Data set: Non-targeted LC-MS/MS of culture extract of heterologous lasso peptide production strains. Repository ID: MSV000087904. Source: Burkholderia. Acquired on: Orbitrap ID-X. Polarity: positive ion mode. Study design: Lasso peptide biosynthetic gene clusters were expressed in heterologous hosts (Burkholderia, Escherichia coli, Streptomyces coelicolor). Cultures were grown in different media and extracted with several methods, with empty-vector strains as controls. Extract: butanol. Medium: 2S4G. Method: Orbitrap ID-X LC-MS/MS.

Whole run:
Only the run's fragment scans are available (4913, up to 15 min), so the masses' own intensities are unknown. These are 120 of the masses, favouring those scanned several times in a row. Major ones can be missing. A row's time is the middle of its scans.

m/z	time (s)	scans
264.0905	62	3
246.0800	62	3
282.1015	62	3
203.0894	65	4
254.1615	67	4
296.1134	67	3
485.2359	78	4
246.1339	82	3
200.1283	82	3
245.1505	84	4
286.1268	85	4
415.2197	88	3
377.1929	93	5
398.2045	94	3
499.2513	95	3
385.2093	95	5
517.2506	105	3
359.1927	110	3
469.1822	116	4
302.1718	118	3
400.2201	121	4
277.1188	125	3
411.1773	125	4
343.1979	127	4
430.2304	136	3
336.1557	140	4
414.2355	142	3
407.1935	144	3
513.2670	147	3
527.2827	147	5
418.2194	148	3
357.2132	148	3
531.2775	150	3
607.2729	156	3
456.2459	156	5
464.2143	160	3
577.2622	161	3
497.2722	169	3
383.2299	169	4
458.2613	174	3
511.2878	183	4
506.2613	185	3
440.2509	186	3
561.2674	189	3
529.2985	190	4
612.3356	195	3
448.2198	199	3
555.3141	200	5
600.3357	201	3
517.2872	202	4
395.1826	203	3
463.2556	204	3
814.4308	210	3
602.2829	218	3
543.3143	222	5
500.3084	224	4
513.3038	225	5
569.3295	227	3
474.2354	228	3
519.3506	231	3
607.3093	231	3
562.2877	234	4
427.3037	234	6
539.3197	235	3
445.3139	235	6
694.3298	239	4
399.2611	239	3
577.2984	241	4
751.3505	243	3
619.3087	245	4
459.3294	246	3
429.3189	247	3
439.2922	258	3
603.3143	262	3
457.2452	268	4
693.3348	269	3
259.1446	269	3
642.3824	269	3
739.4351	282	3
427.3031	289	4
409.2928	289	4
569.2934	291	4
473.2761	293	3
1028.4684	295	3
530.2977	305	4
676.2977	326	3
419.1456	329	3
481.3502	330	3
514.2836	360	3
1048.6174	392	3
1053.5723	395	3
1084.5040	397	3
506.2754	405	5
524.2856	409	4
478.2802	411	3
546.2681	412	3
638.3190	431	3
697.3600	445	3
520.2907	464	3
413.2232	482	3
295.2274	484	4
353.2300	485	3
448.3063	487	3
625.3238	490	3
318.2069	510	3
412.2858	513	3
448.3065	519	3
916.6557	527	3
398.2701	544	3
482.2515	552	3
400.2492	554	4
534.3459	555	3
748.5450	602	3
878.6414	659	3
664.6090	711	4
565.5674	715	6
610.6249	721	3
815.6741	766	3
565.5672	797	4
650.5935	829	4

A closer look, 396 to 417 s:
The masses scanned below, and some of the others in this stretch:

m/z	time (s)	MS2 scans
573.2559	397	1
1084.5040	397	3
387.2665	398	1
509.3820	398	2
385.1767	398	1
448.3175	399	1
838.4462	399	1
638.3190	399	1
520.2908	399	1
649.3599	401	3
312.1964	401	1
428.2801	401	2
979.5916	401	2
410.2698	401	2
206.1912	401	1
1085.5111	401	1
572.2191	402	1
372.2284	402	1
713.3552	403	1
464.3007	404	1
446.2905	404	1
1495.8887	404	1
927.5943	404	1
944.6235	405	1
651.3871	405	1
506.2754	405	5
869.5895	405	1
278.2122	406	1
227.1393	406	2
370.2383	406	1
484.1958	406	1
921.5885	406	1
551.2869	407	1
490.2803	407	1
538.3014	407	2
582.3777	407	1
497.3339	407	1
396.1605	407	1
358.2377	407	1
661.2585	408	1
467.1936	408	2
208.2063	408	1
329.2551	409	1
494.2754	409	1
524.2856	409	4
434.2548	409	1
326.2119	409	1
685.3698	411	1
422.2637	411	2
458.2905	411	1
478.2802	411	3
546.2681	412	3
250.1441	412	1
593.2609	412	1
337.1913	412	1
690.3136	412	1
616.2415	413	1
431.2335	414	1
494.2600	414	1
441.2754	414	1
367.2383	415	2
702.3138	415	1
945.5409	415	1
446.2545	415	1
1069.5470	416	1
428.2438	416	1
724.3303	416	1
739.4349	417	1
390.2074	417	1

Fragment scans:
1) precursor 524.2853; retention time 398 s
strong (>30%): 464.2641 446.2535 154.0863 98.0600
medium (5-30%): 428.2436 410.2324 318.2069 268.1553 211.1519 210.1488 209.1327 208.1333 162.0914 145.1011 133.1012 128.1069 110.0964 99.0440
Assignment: C27H42NO9+; most likely C27H41NO9 as [M+H]+. No structure assigned. Estimated probability 0.89.
Possible structures (probability):
CC(=O)OC(C)C=CC(=O)NC1CC(C)C(CC=C(C)C=CC2OC(C)(O)C(O)C3(CO3)C2O)OC1C as [M+H]+ (0.18)
CC(=O)OC(C)C=CC(=O)NC1CC(C)C(CC=C(C)C=CC2OC(C)(O)C(O)C(O)(CO)C2O)OC1C as [M+H-H2O]+ (0.09)
not listed (0.73)
Assigned peaks:
98.0600 = C5H8NO+
99.0440 = C5H7O2+
110.0964 = C7H12N+
128.1069 = C7H14NO+
133.1012 = C10H13+
145.1011 = C11H13+
154.0863 = C8H12NO2+
162.0914 = C10H12NO+
208.1333 = C12H18NO2+
209.1327 = C16H17+
210.1488 = C12H20NO2+
268.1553 = C14H22NO4+
318.2069 = C19H28NO3+
410.2324 = C25H32NO4+
428.2436 = C25H34NO5+
446.2535 = C25H36NO6+ loss of C2H6O3
464.2641 = C25H38NO7+ loss of C2H4O2

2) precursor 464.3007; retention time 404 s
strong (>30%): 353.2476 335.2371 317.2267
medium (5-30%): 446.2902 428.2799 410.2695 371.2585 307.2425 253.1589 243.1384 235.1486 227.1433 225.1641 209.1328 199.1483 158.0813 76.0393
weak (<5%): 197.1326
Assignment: Ion formula C26H42NO6+; adduct and structure open. Estimated probability 1.00. Class: Steroids and steroid derivatives.
Assigned peaks:
76.0393 = C2H6NO2+
158.0813 = C7H12NO3+
197.1326 = C15H17+
199.1483 = C15H19+
209.1328 = C16H17+
225.1641 = C17H21+
227.1433 = C16H19O+
235.1486 = C18H19+
243.1384 = C16H19O2+
253.1589 = C18H21O+
307.2425 = C23H31+
317.2267 = C24H29+
335.2371 = C24H31O+
353.2476 = C24H33O2+
371.2585 = C24H35O3+ loss of C2H7NO3
410.2695 = C26H36NO3+ loss of 3 H2O
428.2799 = C26H38NO4+ loss of 2 H2O
446.2902 = C26H40NO5+ loss of H2O

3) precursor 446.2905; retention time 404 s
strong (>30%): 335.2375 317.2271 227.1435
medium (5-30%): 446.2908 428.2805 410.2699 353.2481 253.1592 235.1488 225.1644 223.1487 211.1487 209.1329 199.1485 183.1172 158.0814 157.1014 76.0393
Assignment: Ion formula C26H40NO5+; adduct and structure open. Estimated probability 0.99. Class: Steroids and steroid derivatives.
Assigned peaks:
76.0393 = C2H6NO2+
157.1014 = C12H13+
158.0814 = C7H12NO3+
183.1172 = C14H15+
199.1485 = C15H19+
209.1329 = C16H17+
211.1487 = C16H19+
223.1487 = C17H19+
225.1644 = C17H21+
227.1435 = C16H19O+
235.1488 = C18H19+
253.1592 = C18H21O+
317.2271 = C24H29+
335.2375 = C24H31O+
353.2481 = C24H33O2+ loss of C2H7NO3
410.2699 = C26H36NO3+ loss of 2 H2O
428.2805 = C26H38NO4+ loss of H2O
446.2908 = precursor

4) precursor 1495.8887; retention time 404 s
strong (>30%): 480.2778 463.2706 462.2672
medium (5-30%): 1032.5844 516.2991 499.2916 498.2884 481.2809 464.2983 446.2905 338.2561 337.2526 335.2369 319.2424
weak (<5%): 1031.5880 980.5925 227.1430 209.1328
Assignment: Best ion formula, uncertain: C74H131N2O28+. Estimated probability 0.58.
Assigned peaks:
209.1328 = C16H17+
227.1430 = C16H19O+
319.2424 = C24H31+
335.2369 = C24H31O+
337.2526 = C24H33O+
446.2905 = C26H40NO5+
462.2672 = C32H34N2O+•
480.2778 = C32H36N2O2+•
498.2884 = C32H38N2O3+•
980.5925 = C52H86NO16+

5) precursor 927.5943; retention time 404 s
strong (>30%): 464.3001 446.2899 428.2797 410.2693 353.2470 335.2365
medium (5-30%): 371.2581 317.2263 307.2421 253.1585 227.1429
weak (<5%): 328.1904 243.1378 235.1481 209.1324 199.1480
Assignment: Ion formula C52H83N2O12+; adduct and structure open. Estimated probability 0.97. Class: Steroids and steroid derivatives.
Assigned peaks:
209.1324 = C16H17+
227.1429 = C16H19O+
235.1481 = C18H19+
253.1585 = C18H21O+
307.2421 = C23H31+
317.2263 = C24H29+
335.2365 = C24H31O+
353.2470 = C24H33O2+
371.2581 = C24H35O3+
410.2693 = C26H36NO3+
428.2797 = C26H38NO4+
446.2899 = C26H40NO5+
464.3001 = C26H42NO6+

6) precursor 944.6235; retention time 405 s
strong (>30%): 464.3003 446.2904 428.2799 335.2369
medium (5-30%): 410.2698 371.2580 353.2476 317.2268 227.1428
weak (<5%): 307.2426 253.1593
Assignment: C52H86N3O12+; most likely C26H41NO6 as [2M+NH4]+. No structure assigned. Estimated probability 0.81. Class: Steroids and steroid derivatives. This ion alone may not settle the call.
Assigned peaks:
227.1428 = C16H19O+
253.1593 = C18H21O+
307.2426 = C23H31+
317.2268 = C24H29+
335.2369 = C24H31O+
353.2476 = C24H33O2+
371.2580 = C24H35O3+
410.2698 = C26H36NO3+
428.2799 = C26H38NO4+
446.2904 = C26H40NO5+
464.3003 = C26H42NO6+

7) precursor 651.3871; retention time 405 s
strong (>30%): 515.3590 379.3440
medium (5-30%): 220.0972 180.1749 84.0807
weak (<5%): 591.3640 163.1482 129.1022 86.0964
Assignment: Fragments with one fitting formula: 84.0807 C5H10N+. Tentative formulas, best first: C34H55N2O10+ 0.11. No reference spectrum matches.

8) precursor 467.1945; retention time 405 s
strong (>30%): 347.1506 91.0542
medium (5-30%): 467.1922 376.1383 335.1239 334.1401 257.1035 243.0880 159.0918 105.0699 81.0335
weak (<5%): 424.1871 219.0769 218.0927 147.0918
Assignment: C24H27N4O6+; most likely C24H26N4O6 as [M+H]+. No structure assigned. Estimated probability 0.85. Class: Pteridines and derivatives.
Assigned peaks:
81.0335 = C5H5O+
91.0542 = C7H7+
105.0699 = C8H9+
159.0918 = C10H11N2+
243.0880 = C12H11N4O2+
257.1035 = C13H13N4O2+
334.1401 = C16H20N3O5+
335.1239 = C16H19N2O6+
347.1506 = C20H19N4O2+
376.1383 = C17H20N4O6+•
467.1922 = precursor

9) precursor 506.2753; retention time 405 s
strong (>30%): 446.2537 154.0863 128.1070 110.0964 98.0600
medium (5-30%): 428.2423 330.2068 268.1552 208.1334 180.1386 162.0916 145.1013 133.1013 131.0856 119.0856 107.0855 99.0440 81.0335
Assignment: Elutes with scan 1, and the two masses fit one molecule, C27H41NO9, as [M+H]+ there and [M+H-H2O]+ here. That would make the ion C27H40NO8+.
Assigned peaks:
81.0335 = C5H5O+
98.0600 = C5H8NO+
99.0440 = C5H7O2+
110.0964 = C7H12N+
119.0856 = C9H11+
128.1070 = C7H14NO+
131.0856 = C10H11+
145.1013 = C11H13+
154.0863 = C8H12NO2+
162.0916 = C10H12NO+
180.1386 = C11H18NO+
208.1334 = C12H18NO2+
268.1552 = C14H22NO4+
428.2423 = C25H34NO5+ loss of C2H6O3
446.2537 = C25H36NO6+ loss of C2H4O2

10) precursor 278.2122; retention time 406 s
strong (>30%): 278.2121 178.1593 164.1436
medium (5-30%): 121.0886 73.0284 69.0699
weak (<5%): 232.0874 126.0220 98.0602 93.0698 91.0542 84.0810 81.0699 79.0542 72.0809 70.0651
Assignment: Ion formula C17H28NO2+; adduct and structure open. Estimated probability 0.98.
Assigned peaks:
69.0699 = C5H9+
73.0284 = C3H5O2+
98.0602 = C5H8NO+
164.1436 = C11H18N+
178.1593 = C12H20N+
278.2121 = precursor

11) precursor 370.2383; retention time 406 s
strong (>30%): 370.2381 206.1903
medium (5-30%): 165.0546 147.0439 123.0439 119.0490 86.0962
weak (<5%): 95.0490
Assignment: Ion formula C23H32NO3+; adduct and structure open. Estimated probability 0.99.
Assigned peaks:
86.0962 = C5H12N+
119.0490 = C8H7O+
123.0439 = C7H7O2+
147.0439 = C9H7O2+
165.0546 = C9H9O3+
206.1903 = C14H24N+
370.2381 = precursor

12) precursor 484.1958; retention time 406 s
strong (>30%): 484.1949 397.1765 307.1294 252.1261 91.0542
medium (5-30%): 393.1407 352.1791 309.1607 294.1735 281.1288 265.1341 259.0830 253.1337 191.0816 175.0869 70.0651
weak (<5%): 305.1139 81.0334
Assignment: Fragments with one fitting formula: 91.0542 C7H7+, 70.0651 C4H8N+. Formula: undetermined. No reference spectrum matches.

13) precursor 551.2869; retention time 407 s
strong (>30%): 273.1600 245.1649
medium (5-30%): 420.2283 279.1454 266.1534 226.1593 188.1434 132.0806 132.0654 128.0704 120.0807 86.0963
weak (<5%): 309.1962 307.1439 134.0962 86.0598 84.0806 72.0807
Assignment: Fragments with one fitting formula: 132.0806 C9H10N+, 132.0654 C5H10NO3+, 128.0704 C6H10NO2+, 120.0807 C8H10N+, 86.0963 C5H12N+. Tentative formulas, best first: C30H39N4O6+ 0.18. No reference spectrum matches.

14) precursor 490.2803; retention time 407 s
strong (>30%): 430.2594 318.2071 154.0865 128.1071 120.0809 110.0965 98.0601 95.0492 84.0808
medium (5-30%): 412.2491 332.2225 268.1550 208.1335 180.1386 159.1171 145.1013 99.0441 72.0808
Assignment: Ion formula C27H40NO7+; adduct and structure open. Estimated probability 1.00.
Assigned peaks:
72.0808 = C4H10N+
84.0808 = C5H10N+
95.0492 = C6H7O+
98.0601 = C5H8NO+
99.0441 = C5H7O2+
110.0965 = C7H12N+
120.0809 = C8H10N+
128.1071 = C7H14NO+
145.1013 = C11H13+
154.0865 = C8H12NO2+
159.1171 = C12H15+
180.1386 = C11H18NO+
208.1335 = C12H18NO2+
268.1550 = C14H22NO4+
318.2071 = C19H28NO3+
332.2225 = C20H30NO3+
412.2491 = C25H34NO4+ loss of C2H6O3
430.2594 = C25H36NO5+ loss of C2H4O2

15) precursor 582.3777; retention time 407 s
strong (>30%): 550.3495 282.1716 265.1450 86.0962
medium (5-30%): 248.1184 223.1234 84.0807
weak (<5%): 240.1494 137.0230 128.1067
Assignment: Losses from the precursor: CH4O to 550.3495. Fragments with one fitting formula: 86.0962 C5H12N+, 84.0807 C5H10N+. Formula: undetermined. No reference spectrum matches.

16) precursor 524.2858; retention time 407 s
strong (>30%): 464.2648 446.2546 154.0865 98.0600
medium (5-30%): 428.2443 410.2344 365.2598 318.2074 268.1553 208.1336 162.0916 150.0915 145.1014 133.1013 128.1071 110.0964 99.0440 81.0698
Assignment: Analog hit: a known compound | CC(=O)OC(C)C=CC(=O)NC1CC(C)C(CC=C(C)C=CC2OC(C)(O)CC3(CO3)C2O)OC1C | [M+H]+ | delta +15.9949 | +O. That gives C27H41NO9 ([M+H]+). Treat the relationship as a lead only.
Assigned peaks:
81.0698 = C6H9+
98.0600 = C5H8NO+
99.0440 = C5H7O2+
110.0964 = C7H12N+
128.1071 = C7H14NO+
133.1013 = C10H13+
145.1014 = C11H13+
154.0865 = C8H12NO2+
162.0916 = C10H12NO+
208.1336 = C12H18NO2+
268.1553 = C14H22NO4+
318.2074 = C19H28NO3+
410.2344 = C25H32NO4+
428.2443 = C25H34NO5+
446.2546 = C25H36NO6+ loss of C2H6O3
464.2648 = C25H38NO7+ loss of C2H4O2

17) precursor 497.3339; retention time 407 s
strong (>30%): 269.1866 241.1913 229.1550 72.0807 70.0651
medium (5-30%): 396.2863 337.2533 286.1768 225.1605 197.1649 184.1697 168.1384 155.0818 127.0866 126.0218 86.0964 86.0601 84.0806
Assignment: C25H45N4O6+; most likely C25H44N4O6 as [M+H]+. No structure assigned. Estimated probability 0.82. Class: Carboxylic acids and derivatives.
Assigned peaks:
70.0651 = C4H8N+
72.0807 = C4H10N+
84.0806 = C5H10N+
86.0601 = C4H8NO+
86.0964 = C5H12N+
127.0866 = C6H11N2O+
155.0818 = C7H11N2O2+
168.1384 = C10H18NO+
184.1697 = C11H22NO+
197.1649 = C11H21N2O+
225.1605 = C12H21N2O2+
229.1550 = C11H21N2O3+
241.1913 = C13H25N2O2+
269.1866 = C14H25N2O3+
286.1768 = C13H24N3O4+
396.2863 = C21H38N3O4+

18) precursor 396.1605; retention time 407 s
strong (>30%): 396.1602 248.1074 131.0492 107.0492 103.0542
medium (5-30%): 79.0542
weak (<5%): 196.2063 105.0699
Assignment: Tentative formulas, best first: C26H22NO3+ 0.54. Assuming C26H22NO3+: fragment formulas: 248.1074 C17H14NO+, 131.0492 C9H7O+, 107.0492 C7H7O+, 105.0699 C8H9+, 103.0542 C8H7+, 79.0542 C6H7+. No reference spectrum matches.

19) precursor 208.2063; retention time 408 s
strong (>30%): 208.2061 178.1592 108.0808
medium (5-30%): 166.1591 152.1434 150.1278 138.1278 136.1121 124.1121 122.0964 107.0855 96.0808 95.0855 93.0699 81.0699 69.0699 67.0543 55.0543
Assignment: Ion formula C14H26N+; adduct and structure open. Estimated probability 1.00.
Assigned peaks:
55.0543 = C4H7+
67.0543 = C5H7+
69.0699 = C5H9+
81.0699 = C6H9+
93.0699 = C7H9+
95.0855 = C7H11+
96.0808 = C6H10N+
107.0855 = C8H11+
108.0808 = C7H10N+
122.0964 = C8H12N+ loss of C6H14
124.1121 = C8H14N+ loss of C6H12
136.1121 = C9H14N+ loss of C5H12
138.1278 = C9H16N+ loss of C5H10
150.1278 = C10H16N+ loss of C4H10
152.1434 = C10H18N+ loss of C4H8
166.1591 = C11H20N+ loss of C3H6
178.1592 = C12H20N+ loss of C2H6
208.2061 = precursor

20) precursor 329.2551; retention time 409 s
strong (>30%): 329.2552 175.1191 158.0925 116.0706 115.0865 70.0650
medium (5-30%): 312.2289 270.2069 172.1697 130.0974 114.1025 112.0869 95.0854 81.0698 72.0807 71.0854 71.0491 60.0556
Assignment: Putatively C10:0 N-Acyl Arginine (C16H32N4O3, [M+H]+): CCCCCCCCCC(=O)NC(CCCN=C(N)N)C(=O)O.
Assigned peaks:
70.0650 = C4H8N+
71.0491 = C4H7O+
71.0854 = C5H11+ (piece *CCCCC)
72.0807 = C4H10N+
81.0698 = C6H9+
95.0854 = C7H11+
112.0869 = C5H10N3+
114.1025 = C5H12N3+
115.0865 = C5H11N2O+
116.0706 = C5H10NO2+
130.0974 = C5H12N3O+
158.0925 = C6H12N3O2+ (piece *C(CCCN=C(N)N)C(=O)O)
172.1697 = C10H22NO+ (piece *NC(=O)CCCCCCCCC)
175.1191 = C6H15N4O2+ (piece *NC(CCCN=C(N)N)C(=O)O)
270.2069 = C15H28NO3+ (piece *CCCC(NC(=O)CCCCCCCCC)C(=O)O)
312.2289 = C16H30N3O3+ loss of NH3
329.2552 = precursor

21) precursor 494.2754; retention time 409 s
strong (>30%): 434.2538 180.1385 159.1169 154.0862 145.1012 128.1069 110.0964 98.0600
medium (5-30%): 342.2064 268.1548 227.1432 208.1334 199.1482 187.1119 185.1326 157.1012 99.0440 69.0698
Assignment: C26H40NO8+; most likely C26H39NO8 as [M+H]+. No structure assigned. Estimated probability 0.71.
Assigned peaks:
69.0698 = C5H9+
98.0600 = C5H8NO+
99.0440 = C5H7O2+
110.0964 = C7H12N+
128.1069 = C7H14NO+
145.1012 = C11H13+
154.0862 = C8H12NO2+
157.1012 = C12H13+
159.1169 = C12H15+
180.1385 = C11H18NO+
185.1326 = C14H17+
187.1119 = C13H15O+
199.1482 = C15H19+
208.1334 = C12H18NO2+
227.1432 = C16H19O+
268.1548 = C14H22NO4+
342.2064 = C21H28NO3+
434.2538 = C24H36NO6+ loss of C2H4O2

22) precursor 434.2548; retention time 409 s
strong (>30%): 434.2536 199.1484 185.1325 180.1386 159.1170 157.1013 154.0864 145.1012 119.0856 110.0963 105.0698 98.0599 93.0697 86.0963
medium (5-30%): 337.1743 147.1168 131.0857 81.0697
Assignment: Best ion formula, uncertain: C24H36NO6+. A better scan would help confirm this. Estimated probability 0.72.
Assigned peaks:
81.0697 = C6H9+
86.0963 = C5H12N+
93.0697 = C7H9+
98.0599 = C5H8NO+
105.0698 = C8H9+
110.0963 = C7H12N+
119.0856 = C9H11+
131.0857 = C10H11+
145.1012 = C11H13+
147.1168 = C11H15+
154.0864 = C8H12NO2+
157.1013 = C12H13+
159.1170 = C12H15+
180.1386 = C11H18NO+
185.1325 = C14H17+
199.1484 = C15H19+
434.2536 = precursor

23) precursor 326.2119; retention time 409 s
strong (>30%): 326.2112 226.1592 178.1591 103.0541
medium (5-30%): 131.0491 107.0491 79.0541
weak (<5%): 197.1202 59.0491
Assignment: Ion formula C21H28NO2+; adduct and structure open. Estimated probability 0.98.
Assigned peaks:
59.0491 = C3H7O+
79.0541 = C6H7+
103.0541 = C8H7+
107.0491 = C7H7O+
131.0491 = C9H7O+
178.1591 = C12H20N+
226.1592 = C16H20N+
326.2112 = precursor

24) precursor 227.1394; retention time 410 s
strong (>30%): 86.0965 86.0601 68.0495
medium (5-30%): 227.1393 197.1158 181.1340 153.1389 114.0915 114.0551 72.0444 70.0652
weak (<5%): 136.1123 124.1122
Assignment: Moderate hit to cyclo(L-Leu-L-4-Hyp), CC(C)CC1NC(=O)C2CC(O)CN2C1=O; C11H18N2O3 as [M+H]+. The formula is firmer than the structure. Compound class: Organic acids and derivatives > Carboxylic acids and derivatives.
Assigned peaks:
68.0495 = C4H6N+
70.0652 = C4H8N+
72.0444 = C3H6NO+
86.0601 = C4H8NO+
86.0965 = C5H12N+
114.0551 = C5H8NO2+
114.0915 = C6H12NO+
124.1122 = C8H14N+
136.1123 = C9H14N+ loss of C2H5NO3
153.1389 = C9H17N2+ loss of C2H2O3
181.1340 = C10H17N2O+ loss of CH2O2
227.1393 = precursor

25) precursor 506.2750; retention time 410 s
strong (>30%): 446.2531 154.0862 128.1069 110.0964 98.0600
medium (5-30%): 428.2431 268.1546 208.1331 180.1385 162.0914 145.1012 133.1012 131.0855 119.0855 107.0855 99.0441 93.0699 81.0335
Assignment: This mass peaks at the same time as that of scan 1, and together they fit one molecule, C27H41NO9, as [M+H]+ there and [M+H-H2O]+ here. The ion is then C27H40NO8+.
Assigned peaks:
81.0335 = C5H5O+
93.0699 = C7H9+
98.0600 = C5H8NO+
99.0441 = C5H7O2+
107.0855 = C8H11+
110.0964 = C7H12N+
119.0855 = C9H11+
128.1069 = C7H14NO+
131.0855 = C10H11+
133.1012 = C10H13+
145.1012 = C11H13+
154.0862 = C8H12NO2+
162.0914 = C10H12NO+
180.1385 = C11H18NO+
208.1331 = C12H18NO2+
268.1546 = C14H22NO4+
428.2431 = C25H34NO5+ loss of C2H6O3
446.2531 = C25H36NO6+ loss of C2H4O2

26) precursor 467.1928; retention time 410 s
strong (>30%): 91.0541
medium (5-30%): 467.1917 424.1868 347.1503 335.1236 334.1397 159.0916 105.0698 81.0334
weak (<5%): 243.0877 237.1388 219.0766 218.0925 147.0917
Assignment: C24H27N4O6+; most likely C24H26N4O6 as [M+H]+. No structure assigned. Estimated probability 0.85. Class: Pteridines and derivatives.
Assigned peaks:
81.0334 = C5H5O+
91.0541 = C7H7+
105.0698 = C8H9+
147.0917 = C9H11N2+
159.0916 = C10H11N2+
219.0766 = C11H11N2O3+
237.1388 = C16H17N2+
243.0877 = C12H11N4O2+
334.1397 = C16H20N3O5+
335.1236 = C16H19N2O6+
424.1868 = C23H26N3O5+ loss of HNCO
467.1917 = precursor

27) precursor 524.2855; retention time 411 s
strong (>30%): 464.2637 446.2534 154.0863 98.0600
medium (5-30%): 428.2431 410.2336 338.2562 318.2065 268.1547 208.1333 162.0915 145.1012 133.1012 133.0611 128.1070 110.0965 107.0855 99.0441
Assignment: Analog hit: a known compound | CC(=O)OC(C)C=CC(=O)NC1CC(C)C(CC=C(C)C=CC2OC(C)(O)CC3(CO3)C2O)OC1C | [M+H]+ | delta +15.9949 | +O. Likely C27H41NO9, observed as [M+H]+. The scaffold is a hypothesis.
Assigned peaks:
98.0600 = C5H8NO+
99.0441 = C5H7O2+
107.0855 = C8H11+
110.0965 = C7H12N+
128.1070 = C7H14NO+
133.1012 = C10H13+
145.1012 = C11H13+
154.0863 = C8H12NO2+
162.0915 = C10H12NO+
208.1333 = C12H18NO2+
268.1547 = C14H22NO4+
318.2065 = C19H28NO3+
410.2336 = C25H32NO4+
428.2431 = C25H34NO5+
446.2534 = C25H36NO6+ loss of C2H6O3
464.2637 = C25H38NO7+ loss of C2H4O2

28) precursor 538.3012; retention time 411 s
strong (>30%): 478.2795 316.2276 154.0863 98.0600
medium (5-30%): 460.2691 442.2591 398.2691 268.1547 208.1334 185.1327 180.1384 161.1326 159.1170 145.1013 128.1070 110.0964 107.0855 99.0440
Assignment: Ion formula C28H44NO9+; adduct and structure open. Estimated probability 1.00.
Assigned peaks:
98.0600 = C5H8NO+
99.0440 = C5H7O2+
107.0855 = C8H11+
110.0964 = C7H12N+
128.1070 = C7H14NO+
145.1013 = C11H13+
154.0863 = C8H12NO2+
159.1170 = C12H15+
161.1326 = C12H17+
180.1384 = C11H18NO+
185.1327 = C14H17+
208.1334 = C12H18NO2+
268.1547 = C14H22NO4+
316.2276 = C20H30NO2+
398.2691 = C25H36NO3+
442.2591 = C26H36NO5+
460.2691 = C26H38NO6+ loss of C2H6O3
478.2795 = C26H40NO7+ loss of C2H4O2

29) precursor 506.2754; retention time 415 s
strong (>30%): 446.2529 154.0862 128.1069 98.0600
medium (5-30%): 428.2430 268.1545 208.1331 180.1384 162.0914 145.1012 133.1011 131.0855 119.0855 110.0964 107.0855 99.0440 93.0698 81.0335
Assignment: This mass peaks at the same time as that of scan 1, and the two masses fit one molecule, C27H41NO9, as [M+H]+ there and [M+H-H2O]+ here. So this ion is probably C27H40NO8+.
Assigned peaks:
81.0335 = C5H5O+
93.0698 = C7H9+
98.0600 = C5H8NO+
99.0440 = C5H7O2+
110.0964 = C7H12N+
119.0855 = C9H11+
128.1069 = C7H14NO+
131.0855 = C10H11+
145.1012 = C11H13+
154.0862 = C8H12NO2+
162.0914 = C10H12NO+
180.1384 = C11H18NO+
208.1331 = C12H18NO2+
268.1545 = C14H22NO4+
428.2430 = C25H34NO5+ loss of C2H6O3
446.2529 = C25H36NO6+ loss of C2H4O2

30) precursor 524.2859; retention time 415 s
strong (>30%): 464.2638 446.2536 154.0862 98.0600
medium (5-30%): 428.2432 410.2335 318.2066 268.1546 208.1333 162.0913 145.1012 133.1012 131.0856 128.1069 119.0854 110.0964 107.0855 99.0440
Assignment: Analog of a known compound (CC(=O)OC(C)C=CC(=O)NC1CC(C)C(CC=C(C)C=CC2OC(C)(O)CC3(CO3)C2O)OC1C); mass difference +15.9949, +O. Formula C27H41NO9, [M+H]+. Probably an extra oxygen (hydroxylated or oxidized form); the site is not known. The link is tentative.
Assigned peaks:
98.0600 = C5H8NO+
99.0440 = C5H7O2+
107.0855 = C8H11+
110.0964 = C7H12N+
119.0854 = C9H11+
128.1069 = C7H14NO+
131.0856 = C10H11+
133.1012 = C10H13+
145.1012 = C11H13+
154.0862 = C8H12NO2+
162.0913 = C10H12NO+
208.1333 = C12H18NO2+
268.1546 = C14H22NO4+
318.2066 = C19H28NO3+
410.2335 = C25H32NO4+
428.2432 = C25H34NO5+
446.2536 = C25H36NO6+ loss of C2H6O3
464.2638 = C25H38NO7+ loss of C2H4O2

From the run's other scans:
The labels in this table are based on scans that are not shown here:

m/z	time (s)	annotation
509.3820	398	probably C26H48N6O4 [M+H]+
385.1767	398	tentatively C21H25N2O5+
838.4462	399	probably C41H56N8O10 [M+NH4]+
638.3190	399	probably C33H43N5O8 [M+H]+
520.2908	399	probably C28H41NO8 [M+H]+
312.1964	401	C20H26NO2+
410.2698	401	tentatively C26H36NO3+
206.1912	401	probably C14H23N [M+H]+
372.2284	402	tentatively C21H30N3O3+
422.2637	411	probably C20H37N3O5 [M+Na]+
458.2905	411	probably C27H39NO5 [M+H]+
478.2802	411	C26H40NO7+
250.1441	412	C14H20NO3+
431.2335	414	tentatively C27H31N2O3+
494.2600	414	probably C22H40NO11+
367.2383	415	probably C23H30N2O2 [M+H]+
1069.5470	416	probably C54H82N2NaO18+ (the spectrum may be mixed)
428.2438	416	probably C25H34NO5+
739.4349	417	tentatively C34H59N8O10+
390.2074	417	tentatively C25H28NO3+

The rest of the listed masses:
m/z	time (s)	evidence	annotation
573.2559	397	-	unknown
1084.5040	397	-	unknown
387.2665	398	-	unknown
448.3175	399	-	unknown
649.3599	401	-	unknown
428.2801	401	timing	probably [M+H-2H2O]+ of the molecule that gives 944.6235 (C26H41NO6)
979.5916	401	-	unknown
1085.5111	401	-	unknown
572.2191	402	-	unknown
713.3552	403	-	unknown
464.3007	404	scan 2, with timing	probably [M+H]+ of the molecule that gives 944.6235 (C26H41NO6)
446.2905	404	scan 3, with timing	probably [M+H-H2O]+ of the molecule that gives 944.6235 (C26H41NO6)
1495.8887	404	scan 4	tentatively C74H131N2O28+
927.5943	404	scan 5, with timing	probably [2M+H]+ of the molecule that gives 944.6235 (C26H41NO6)
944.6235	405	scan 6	probably C26H41NO6 [2M+NH4]+
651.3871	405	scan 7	unknown
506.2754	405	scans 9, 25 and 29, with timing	probably [M+H-H2O]+ of the molecule that gives 524.2856 (C27H41NO9)
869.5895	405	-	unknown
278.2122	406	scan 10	C17H28NO2+
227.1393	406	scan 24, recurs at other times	tentatively cyclo(L-Leu-L-4-Hyp) or an isomer, C11H18N2O3 [M+H]+ (perhaps background, or a peak's tail)
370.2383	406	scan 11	C23H32NO3+
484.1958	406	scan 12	unknown
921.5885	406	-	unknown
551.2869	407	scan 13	unknown
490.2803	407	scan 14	C27H40NO7+
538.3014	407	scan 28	C28H44NO9+
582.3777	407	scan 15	unknown
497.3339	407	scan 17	probably C25H44N4O6 [M+H]+
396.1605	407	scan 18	unknown
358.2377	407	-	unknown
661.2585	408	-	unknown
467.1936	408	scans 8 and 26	probably C24H26N4O6 [M+H]+
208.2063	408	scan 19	C14H26N+
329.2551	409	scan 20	putatively C10:0 N-Acyl Arginine, C16H32N4O3 [M+H]+
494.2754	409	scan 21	probably C26H39NO8 [M+H]+
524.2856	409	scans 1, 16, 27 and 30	probably C27H41NO9 [M+H]+
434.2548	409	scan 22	tentatively C24H36NO6+
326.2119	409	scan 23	C21H28NO2+
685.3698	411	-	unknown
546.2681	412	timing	probably [M+Na]+ of the molecule that gives 524.2856 (C27H41NO9)
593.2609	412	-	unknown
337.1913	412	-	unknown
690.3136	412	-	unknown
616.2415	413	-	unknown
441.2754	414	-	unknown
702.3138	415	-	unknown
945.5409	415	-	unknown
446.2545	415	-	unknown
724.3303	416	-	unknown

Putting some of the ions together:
- At 405 s, 5 masses probably come from one molecule, C26H41NO6: 944.6235 [2M+NH4]+, 464.3007 [M+H]+, 446.2905 [M+H-H2O]+, 428.2801 [M+H-2H2O]+ and 927.5943 [2M+H]+.
- At 409 s, 3 masses probably come from one molecule, C27H41NO9: 524.2856 [M+H]+, 546.2681 [M+Na]+ and 506.2754 [M+H-H2O]+.